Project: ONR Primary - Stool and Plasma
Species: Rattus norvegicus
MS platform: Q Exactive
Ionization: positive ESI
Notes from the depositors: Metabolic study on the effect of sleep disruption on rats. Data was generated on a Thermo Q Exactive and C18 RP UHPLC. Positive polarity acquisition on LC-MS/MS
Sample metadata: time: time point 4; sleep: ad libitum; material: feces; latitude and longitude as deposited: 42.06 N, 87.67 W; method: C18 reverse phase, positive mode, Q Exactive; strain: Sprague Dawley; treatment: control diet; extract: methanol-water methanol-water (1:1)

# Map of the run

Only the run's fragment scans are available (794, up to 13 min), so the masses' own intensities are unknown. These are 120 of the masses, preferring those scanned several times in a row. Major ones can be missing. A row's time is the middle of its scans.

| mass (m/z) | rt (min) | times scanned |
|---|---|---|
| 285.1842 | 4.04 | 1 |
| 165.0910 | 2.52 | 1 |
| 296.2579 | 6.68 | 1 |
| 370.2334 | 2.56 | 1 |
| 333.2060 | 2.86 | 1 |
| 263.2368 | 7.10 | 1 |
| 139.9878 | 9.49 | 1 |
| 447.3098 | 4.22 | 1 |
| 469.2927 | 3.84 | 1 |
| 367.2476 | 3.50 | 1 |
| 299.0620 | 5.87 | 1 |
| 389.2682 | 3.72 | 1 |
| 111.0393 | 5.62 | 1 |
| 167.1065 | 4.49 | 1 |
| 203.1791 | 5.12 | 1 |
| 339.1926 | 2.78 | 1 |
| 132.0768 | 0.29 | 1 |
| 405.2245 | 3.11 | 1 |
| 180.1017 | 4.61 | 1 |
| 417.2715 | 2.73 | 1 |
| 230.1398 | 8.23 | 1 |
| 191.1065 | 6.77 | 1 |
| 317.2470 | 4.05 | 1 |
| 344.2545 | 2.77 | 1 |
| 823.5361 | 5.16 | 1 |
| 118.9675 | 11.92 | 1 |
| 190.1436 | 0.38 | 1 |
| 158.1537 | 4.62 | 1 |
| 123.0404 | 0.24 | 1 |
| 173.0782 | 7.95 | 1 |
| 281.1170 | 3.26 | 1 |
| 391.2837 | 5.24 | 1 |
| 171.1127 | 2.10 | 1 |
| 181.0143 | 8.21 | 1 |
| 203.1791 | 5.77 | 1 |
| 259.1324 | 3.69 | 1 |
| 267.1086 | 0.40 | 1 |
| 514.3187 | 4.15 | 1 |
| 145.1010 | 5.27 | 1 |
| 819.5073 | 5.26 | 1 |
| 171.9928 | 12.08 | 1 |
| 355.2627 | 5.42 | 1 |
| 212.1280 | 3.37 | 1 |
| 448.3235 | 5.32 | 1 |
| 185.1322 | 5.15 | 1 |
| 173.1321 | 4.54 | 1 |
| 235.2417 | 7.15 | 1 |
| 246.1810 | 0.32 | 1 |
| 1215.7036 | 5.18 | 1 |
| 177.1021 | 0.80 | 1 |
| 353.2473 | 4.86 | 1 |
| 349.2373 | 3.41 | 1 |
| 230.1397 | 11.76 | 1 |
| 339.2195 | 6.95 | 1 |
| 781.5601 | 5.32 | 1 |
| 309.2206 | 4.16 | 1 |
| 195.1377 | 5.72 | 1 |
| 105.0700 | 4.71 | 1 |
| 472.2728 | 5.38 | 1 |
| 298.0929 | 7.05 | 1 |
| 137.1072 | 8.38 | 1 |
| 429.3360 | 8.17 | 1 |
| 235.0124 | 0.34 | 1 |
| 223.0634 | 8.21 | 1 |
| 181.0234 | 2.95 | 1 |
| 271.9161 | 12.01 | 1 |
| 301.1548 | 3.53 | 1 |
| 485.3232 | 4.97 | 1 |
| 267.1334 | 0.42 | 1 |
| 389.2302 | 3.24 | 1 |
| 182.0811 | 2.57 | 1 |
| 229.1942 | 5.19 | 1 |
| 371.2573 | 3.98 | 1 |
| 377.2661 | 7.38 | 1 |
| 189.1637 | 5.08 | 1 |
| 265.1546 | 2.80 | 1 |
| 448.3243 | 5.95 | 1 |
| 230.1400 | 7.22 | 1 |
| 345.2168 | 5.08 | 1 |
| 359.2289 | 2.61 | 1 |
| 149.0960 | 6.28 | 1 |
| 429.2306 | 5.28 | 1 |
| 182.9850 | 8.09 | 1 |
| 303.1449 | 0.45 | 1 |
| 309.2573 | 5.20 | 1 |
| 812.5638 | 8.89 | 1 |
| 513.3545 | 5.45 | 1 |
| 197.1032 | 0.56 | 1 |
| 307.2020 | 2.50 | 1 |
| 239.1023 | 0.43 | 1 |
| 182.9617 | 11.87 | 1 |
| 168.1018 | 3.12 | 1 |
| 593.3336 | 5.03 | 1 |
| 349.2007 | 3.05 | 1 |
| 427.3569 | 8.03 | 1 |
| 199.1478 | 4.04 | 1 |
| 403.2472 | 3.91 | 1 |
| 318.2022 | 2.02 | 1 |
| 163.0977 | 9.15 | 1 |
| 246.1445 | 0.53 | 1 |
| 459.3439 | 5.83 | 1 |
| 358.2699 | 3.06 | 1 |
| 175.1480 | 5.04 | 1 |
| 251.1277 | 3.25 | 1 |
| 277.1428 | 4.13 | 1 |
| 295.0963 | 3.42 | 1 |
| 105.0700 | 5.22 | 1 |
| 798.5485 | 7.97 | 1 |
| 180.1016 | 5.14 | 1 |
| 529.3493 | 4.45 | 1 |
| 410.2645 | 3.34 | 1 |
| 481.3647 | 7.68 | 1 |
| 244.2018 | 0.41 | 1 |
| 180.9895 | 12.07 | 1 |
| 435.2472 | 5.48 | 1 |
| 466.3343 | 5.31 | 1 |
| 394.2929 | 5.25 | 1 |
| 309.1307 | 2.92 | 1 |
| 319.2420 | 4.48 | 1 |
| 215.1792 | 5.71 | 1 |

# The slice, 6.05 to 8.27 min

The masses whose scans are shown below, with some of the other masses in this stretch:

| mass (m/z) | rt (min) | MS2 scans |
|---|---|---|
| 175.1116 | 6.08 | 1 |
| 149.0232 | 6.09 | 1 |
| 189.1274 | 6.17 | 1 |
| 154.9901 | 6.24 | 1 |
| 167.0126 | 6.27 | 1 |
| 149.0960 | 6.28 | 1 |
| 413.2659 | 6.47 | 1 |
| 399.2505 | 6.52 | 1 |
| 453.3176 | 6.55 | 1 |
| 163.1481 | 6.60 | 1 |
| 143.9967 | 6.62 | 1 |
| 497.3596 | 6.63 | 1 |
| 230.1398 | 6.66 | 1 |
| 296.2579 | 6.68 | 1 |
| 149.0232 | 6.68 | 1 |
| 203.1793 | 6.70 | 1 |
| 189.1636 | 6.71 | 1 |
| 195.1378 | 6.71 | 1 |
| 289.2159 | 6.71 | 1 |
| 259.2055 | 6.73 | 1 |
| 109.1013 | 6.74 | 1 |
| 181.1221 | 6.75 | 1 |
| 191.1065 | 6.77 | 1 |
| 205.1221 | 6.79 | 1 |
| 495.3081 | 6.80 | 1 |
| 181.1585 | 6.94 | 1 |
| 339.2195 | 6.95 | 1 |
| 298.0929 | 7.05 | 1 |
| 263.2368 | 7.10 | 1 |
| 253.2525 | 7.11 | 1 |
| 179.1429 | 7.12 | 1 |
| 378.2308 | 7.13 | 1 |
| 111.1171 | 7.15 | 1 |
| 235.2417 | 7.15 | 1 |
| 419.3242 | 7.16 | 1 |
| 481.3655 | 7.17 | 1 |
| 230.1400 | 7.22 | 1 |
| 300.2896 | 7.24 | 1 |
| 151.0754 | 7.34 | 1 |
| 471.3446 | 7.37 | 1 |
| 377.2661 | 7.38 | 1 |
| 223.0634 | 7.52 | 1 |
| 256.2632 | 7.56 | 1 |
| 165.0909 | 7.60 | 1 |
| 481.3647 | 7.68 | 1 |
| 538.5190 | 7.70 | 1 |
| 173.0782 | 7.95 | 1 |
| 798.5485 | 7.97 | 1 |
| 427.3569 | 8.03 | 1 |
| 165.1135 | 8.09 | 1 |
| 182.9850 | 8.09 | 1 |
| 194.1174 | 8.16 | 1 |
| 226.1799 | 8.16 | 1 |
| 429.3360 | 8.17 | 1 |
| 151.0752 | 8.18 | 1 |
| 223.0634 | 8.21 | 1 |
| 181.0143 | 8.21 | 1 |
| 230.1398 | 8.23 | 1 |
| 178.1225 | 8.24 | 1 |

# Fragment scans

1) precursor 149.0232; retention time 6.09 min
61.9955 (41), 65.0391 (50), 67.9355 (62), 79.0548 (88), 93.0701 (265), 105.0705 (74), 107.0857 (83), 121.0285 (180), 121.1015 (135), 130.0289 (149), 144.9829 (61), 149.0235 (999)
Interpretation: Tentative composition C8H5O3+.

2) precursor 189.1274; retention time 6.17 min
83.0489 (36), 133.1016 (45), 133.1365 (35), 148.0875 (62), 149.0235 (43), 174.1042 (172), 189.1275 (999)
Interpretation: Tentative composition C13H17O+. Confidence 0.73.
Peak assignments: 189.1275: precursor; 174.1042: C12H14O+•; 133.1016: C10H13+ (C3H4O lost); 83.0489: C5H7O+

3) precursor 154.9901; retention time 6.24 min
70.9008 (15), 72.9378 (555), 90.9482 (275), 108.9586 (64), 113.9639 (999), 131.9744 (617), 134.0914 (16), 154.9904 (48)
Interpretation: Likely inorganic or metal-containing ion. Confidence 0.80.

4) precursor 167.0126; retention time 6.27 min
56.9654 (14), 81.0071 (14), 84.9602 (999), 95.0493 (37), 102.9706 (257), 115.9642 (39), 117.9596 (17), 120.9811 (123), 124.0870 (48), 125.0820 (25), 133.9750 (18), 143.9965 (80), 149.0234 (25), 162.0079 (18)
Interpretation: Likely inorganic or metal-containing ion. Confidence 0.80.

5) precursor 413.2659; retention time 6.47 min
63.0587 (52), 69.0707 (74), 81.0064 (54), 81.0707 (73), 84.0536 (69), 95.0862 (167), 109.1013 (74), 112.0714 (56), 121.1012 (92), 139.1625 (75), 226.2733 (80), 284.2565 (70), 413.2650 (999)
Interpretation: Likely formula C24H38O4 ([M+Na]+, ion C24H38NaO4+). Confidence 0.91. Likely class: Steroids and steroid derivatives. A better scan would help confirm this.
Peak assignments: 413.2650: precursor; 121.1012: C9H13+; 109.1013: C8H13+; 95.0862: C7H11+; 81.0707: C6H9+; 69.0707: C5H9+
Chance of each structure for C24H38O4 [M+Na]+: 28% Apocholic acid, CC(CCC(=O)O)C1CCC2=C3CCC4CC(O)CCC4(C)C3CC(O)C21C; 22% 7alpha-hydroxy-3-oxo-5beta-cholan-24-oate, CC(CCC(=O)O)C1CCC2C3C(O)CC4CC(=O)CCC4(C)C3CCC12C; 19% CC(CCC(=O)O)C1CCC2C3CC(=O)C4CC(O)CCC4(C)C3CCC12C; 5% COC(=O)CC(C)C1CCC2C3C(O)CC4CC(=O)CCC4(C)C3CCC12C; 3% 3beta-Hydroxy-11-oxo-5beta-cholan-24-oic Acid, CC(CCC(=O)O)C1CCC2C3CCC4CC(O)CCC4(C)C3C(=O)CC12C; 23% none of these

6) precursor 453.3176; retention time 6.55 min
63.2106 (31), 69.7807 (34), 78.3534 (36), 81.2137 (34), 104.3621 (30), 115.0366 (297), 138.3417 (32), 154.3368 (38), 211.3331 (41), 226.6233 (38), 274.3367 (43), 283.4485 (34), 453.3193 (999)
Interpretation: The ion is C24H46NaO6+. A better scan would help confirm this.

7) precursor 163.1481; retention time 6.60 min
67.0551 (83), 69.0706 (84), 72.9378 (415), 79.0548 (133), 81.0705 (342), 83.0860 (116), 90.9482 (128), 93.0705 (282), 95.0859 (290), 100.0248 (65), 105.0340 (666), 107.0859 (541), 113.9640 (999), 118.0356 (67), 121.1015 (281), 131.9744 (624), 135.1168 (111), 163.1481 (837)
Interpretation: Tentative composition C12H19+.

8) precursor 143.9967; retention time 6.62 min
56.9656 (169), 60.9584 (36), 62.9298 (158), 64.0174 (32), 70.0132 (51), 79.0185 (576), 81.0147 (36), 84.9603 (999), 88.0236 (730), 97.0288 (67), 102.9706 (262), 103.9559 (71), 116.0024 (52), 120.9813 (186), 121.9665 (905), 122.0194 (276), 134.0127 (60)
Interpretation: By mass alone: 97.0288 C5H5O2+, 79.0185 C5H3O+.

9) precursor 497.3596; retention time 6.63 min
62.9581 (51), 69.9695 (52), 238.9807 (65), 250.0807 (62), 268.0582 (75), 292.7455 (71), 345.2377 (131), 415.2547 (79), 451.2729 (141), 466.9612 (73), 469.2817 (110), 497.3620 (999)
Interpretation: Tentative composition C30H50NaO4+. A better scan would help confirm this.

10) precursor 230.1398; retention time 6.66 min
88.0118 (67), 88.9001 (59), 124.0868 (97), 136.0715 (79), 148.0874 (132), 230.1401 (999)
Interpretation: Tentative composition C12H16N5+. Confidence 0.59.
Peak assignments: 230.1401: precursor; 148.0874: C8H10N3+ (C4H6N2 lost); 124.0868: C6H10N3+

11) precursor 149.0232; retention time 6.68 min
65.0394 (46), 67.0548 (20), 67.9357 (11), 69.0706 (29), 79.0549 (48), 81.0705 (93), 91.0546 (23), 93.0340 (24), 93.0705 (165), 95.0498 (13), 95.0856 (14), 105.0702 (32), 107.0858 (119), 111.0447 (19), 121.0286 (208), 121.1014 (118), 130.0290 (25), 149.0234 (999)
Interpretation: The ion is C8H5O3+.

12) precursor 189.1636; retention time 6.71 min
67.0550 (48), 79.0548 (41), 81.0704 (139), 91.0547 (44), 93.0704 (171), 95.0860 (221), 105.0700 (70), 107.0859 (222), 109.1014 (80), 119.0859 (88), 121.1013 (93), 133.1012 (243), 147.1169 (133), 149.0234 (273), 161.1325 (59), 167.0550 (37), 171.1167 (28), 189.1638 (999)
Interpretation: The ion is C14H21+. Confidence 1.00.
Peak assignments: 189.1638: precursor; 161.1325: C12H17+ (C2H4 lost); 147.1169: C11H15+ (C3H6 lost); 133.1012: C10H13+ (C4H8 lost); 121.1013: C9H13+ (C5H8 lost); 119.0859: C9H11+ (C5H10 lost); 109.1014: C8H13+ (C6H8 lost); 107.0859: C8H11+ (C6H10 lost); 105.0700: C8H9+ (C6H12 lost); 95.0860: C7H11+ (C7H10 lost); 93.0704: C7H9+ (C7H12 lost); 91.0547: C7H7+ (C7H14 lost); 81.0704: C6H9+; 79.0548: C6H7+; 67.0550: C5H7+

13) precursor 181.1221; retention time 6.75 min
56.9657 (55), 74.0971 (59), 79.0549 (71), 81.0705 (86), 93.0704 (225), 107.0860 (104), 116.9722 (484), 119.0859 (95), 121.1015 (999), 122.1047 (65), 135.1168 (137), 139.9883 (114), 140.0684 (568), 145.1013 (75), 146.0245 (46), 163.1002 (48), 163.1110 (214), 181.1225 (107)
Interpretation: The ion is C11H17O2+. A better scan would help confirm this. Confidence 0.97.
Peak assignments: 181.1225: precursor; 163.1110: C11H15O+ (H2O lost); 145.1013: C11H13+ (2 H2O lost); 135.1168: C10H15+ (CH2O2 lost); 121.1015: C9H13+ (C2H4O2 lost); 119.0859: C9H11+ (C2H6O2 lost); 107.0860: C8H11+ (C3H6O2 lost); 93.0704: C7H9+ (C4H8O2 lost); 81.0705: C6H9+; 79.0549: C6H7+
Chance of each structure for C11H16O2 [M+H]+: 6% Dihydroactinidiolide, CC1(C)CCCC2(C)OC(=O)C=C12; 5% O=C1CC2CCCC3CCCC32O1; 3% 5,6,7a-trimethyl-3,3a,4,7-tetrahydro-1-benzofuran-2-one, CC1=C(C)CC2(C)OC(=O)CC2C1; 86% none of these

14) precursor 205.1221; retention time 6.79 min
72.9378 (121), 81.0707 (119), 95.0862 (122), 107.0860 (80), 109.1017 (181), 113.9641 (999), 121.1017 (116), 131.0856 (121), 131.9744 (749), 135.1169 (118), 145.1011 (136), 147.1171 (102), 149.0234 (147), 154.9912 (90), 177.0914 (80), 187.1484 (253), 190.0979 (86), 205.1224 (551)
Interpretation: Tentative composition C13H17O2+. Some main peaks are unassigned, so the spectrum may be mixed.

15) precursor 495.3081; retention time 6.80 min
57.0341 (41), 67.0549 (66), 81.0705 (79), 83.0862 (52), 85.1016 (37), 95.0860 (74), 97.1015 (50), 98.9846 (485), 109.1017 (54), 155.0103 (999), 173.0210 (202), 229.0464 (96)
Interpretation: Likely formula C24H47O8P ([M+H]+, ion C24H48O8P+). Confidence 0.99. Likely class: Glycerophospholipids.
Peak assignments: 173.0210: C3H10O6P+; 155.0103: C3H8O5P+; 109.1017: C8H13+; 98.9846: H4O4P+; 97.1015: C7H13+; 95.0860: C7H11+; 83.0862: C6H11+; 81.0705: C6H9+; 67.0549: C5H7+; 57.0341: C3H5O+

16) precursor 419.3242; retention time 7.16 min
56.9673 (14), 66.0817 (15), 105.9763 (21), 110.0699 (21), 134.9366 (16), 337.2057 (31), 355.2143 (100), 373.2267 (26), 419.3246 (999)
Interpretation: Tentative composition C23H44N2NaO3+. This ion alone may not settle the call.

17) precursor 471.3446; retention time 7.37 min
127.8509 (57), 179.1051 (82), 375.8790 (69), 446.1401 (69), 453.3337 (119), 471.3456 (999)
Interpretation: Tentative composition C28H48NaO4+. Confidence 0.59.
Peak assignments: 471.3456: precursor; 453.3337: C28H46NaO3+ (H2O lost); 179.1051: C9H16NaO2+
Chance of each structure for C28H48O4 [M+Na]+: 12% CC(CCC(C)C(C)(C)O)C1CCC2C3CC(=O)C4(O)CC(O)CCC4(C)C3CCC12C; 88% none of these

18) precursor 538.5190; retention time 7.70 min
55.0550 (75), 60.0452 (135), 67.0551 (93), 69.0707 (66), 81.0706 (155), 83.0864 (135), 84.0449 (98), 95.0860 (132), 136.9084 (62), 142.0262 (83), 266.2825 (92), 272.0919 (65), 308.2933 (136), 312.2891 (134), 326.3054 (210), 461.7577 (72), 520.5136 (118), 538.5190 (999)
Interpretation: A weak lead: Cer 34:0;O3, C34H69NO4, [M+H-H2O]+. Confidence 0.65.
Peak assignments: 538.5190: precursor; 326.3054: C20H40NO2+; 312.2891: C19H38NO2+; 95.0860: C7H11+; 84.0449: C4H6NO+; 83.0864: C6H11+; 81.0706: C6H9+; 69.0707: C5H9+; 67.0551: C5H7+; 60.0452: C2H6NO+; 55.0550: C4H7+

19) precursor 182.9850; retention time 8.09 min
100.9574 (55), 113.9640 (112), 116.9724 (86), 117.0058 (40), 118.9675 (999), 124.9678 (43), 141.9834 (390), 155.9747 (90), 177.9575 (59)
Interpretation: Likely inorganic or metal-containing ion. Confidence 0.80.

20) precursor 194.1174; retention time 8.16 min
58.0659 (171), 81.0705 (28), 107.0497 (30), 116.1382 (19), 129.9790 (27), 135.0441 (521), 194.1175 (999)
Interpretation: Tentatively (4-carboxyphenyl)methyl-trimethylazanium, C[N+](C)(C)Cc1ccc(C(=O)O)cc1 (C11H16NO2, [M]+). Confidence 0.58.
Peak assignments: 194.1175: precursor; 135.0441: C8H7O2+ (C3H9N lost); 107.0497: C7H7O+ (C4H9NO lost); 81.0705: C6H9+; 58.0659: C3H8N+
Chance of each structure for C11H16NO2 [M]+: 58% (4-carboxyphenyl)methyl-trimethylazanium, C[N+](C)(C)Cc1ccc(C(=O)O)cc1; 6% (3-carboxyphenyl)methyl-trimethylazanium, C[N+](C)(C)Cc1cccc(C(=O)O)c1; 36% none of these

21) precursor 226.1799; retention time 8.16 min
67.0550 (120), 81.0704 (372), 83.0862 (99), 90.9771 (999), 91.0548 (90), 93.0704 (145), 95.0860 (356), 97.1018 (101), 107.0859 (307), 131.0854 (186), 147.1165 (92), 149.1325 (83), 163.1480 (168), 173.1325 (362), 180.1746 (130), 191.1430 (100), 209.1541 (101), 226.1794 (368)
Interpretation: The ion is C13H24NO2+. Confidence 1.00.
Peak assignments: 226.1794: precursor; 209.1541: C13H21O2+ (NH3 lost); 191.1430: C13H19O+ (H2O + NH3 lost); 180.1746: C12H22N+ (CH2O2 lost); 173.1325: C13H17+ (2 H2O + NH3 lost); 163.1480: C12H19+ (CH5NO2 lost); 149.1325: C11H17+ (C2H7NO2 lost); 147.1165: C11H15+; 131.0854: C10H11+; 107.0859: C8H11+; 97.1018: C7H13+; 95.0860: C7H11+; 93.0704: C7H9+; 91.0548: C7H7+; 83.0862: C6H11+; 81.0704: C6H9+; 67.0550: C5H7+

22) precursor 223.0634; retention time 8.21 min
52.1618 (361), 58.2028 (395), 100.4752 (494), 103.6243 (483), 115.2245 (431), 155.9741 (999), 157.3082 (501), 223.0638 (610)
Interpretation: Likely inorganic or metal-containing ion. A better scan would help confirm this. Confidence 0.78.

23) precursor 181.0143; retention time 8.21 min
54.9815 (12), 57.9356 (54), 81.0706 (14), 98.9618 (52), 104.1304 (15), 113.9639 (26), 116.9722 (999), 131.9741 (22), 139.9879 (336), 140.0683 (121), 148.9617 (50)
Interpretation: Likely inorganic or metal-containing ion. Confidence 0.80.

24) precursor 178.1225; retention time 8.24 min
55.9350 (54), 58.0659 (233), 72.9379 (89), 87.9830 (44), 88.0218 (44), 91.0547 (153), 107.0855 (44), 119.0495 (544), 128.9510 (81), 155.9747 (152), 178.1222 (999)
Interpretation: Likely formula C11H16NO ([M]+, ion C11H16NO+). Confidence 0.86.
Peak assignments: 178.1222: precursor; 119.0495: C8H7O+ (C3H9N lost); 107.0855: C8H11+ (C3H5NO lost); 91.0547: C7H7+ (C4H9NO lost); 58.0659: C3H8N+
Chance of each structure for C11H16NO [M]+: 35% (2-formylphenyl)methyl-trimethylazanium, C[N+](C)(C)Cc1ccccc1C=O; 14% trimethyl(phenacyl)azanium, C[N+](C)(C)CC(=O)c1ccccc1; 12% (3-formylphenyl)methyl-trimethylazanium, C[N+](C)(C)Cc1cccc(C=O)c1; 10% (4-formylphenyl)methyl-trimethylazanium, C[N+](C)(C)Cc1ccc(C=O)cc1; 29% none of these

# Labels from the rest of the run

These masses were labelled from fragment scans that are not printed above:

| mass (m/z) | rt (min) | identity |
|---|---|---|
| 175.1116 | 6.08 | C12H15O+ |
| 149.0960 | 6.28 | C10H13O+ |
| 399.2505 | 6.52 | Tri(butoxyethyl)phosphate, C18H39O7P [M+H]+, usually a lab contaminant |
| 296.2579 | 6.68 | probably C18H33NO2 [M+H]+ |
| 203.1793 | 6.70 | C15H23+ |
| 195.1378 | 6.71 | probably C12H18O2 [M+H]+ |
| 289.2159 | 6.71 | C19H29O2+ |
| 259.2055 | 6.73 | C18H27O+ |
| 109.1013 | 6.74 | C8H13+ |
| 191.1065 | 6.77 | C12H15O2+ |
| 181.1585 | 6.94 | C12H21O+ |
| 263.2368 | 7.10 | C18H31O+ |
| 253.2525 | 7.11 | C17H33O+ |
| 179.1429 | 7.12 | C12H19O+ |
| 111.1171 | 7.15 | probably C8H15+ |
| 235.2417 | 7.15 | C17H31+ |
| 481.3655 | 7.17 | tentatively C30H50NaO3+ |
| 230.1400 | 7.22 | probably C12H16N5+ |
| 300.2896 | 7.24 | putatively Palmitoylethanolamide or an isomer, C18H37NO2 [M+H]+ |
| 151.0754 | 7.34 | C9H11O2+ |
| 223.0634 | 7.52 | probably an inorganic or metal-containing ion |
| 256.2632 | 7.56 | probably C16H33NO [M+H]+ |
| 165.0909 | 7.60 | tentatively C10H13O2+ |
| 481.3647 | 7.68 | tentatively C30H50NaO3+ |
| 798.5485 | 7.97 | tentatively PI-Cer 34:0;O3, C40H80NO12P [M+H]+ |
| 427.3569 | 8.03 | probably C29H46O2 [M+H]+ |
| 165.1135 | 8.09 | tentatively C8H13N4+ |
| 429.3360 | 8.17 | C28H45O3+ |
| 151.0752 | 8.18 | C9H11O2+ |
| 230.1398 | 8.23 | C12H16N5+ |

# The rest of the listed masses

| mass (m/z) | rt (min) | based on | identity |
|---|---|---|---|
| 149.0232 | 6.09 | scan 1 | tentatively C8H5O3+ |
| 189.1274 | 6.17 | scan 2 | tentatively C13H17O+ |
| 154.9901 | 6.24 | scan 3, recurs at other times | probably an inorganic or metal-containing ion (perhaps background, or a peak's tail) |
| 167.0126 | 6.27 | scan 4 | probably an inorganic or metal-containing ion |
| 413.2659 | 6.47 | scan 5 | probably C24H38O4 [M+Na]+ |
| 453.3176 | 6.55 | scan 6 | probably C24H46NaO6+ |
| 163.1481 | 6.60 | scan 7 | tentatively C12H19+ |
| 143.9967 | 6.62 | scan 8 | no label |
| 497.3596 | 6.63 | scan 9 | tentatively C30H50NaO4+ |
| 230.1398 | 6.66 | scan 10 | tentatively C12H16N5+ |
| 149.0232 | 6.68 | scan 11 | probably C8H5O3+ |
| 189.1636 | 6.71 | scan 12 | C14H21+ |
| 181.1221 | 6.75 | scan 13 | probably C11H17O2+ |
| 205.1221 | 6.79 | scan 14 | tentatively C13H17O2+ (the spectrum may be mixed) |
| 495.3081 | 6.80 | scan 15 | probably C24H47O8P [M+H]+ |
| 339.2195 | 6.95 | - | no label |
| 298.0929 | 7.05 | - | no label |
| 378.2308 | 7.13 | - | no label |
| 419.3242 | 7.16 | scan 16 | tentatively C23H44N2NaO3+ |
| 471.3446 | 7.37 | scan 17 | tentatively C28H48NaO4+ |
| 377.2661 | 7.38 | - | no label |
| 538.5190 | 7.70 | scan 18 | tentatively Cer 34:0;O3, C34H69NO4 [M+H-H2O]+ |
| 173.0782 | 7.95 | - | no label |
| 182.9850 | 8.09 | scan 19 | probably an inorganic or metal-containing ion |
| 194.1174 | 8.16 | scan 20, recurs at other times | tentatively (4-carboxyphenyl)methyl-trimethylazanium, C11H16NO2 [M]+, usually a lab contaminant (perhaps background, or a peak's tail) |
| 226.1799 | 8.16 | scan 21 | C13H24NO2+ |
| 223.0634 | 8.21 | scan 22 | probably an inorganic or metal-containing ion |
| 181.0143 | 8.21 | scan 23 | probably an inorganic or metal-containing ion |
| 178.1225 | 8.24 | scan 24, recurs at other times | probably C11H16NO [M]+ (perhaps background, or a peak's tail) |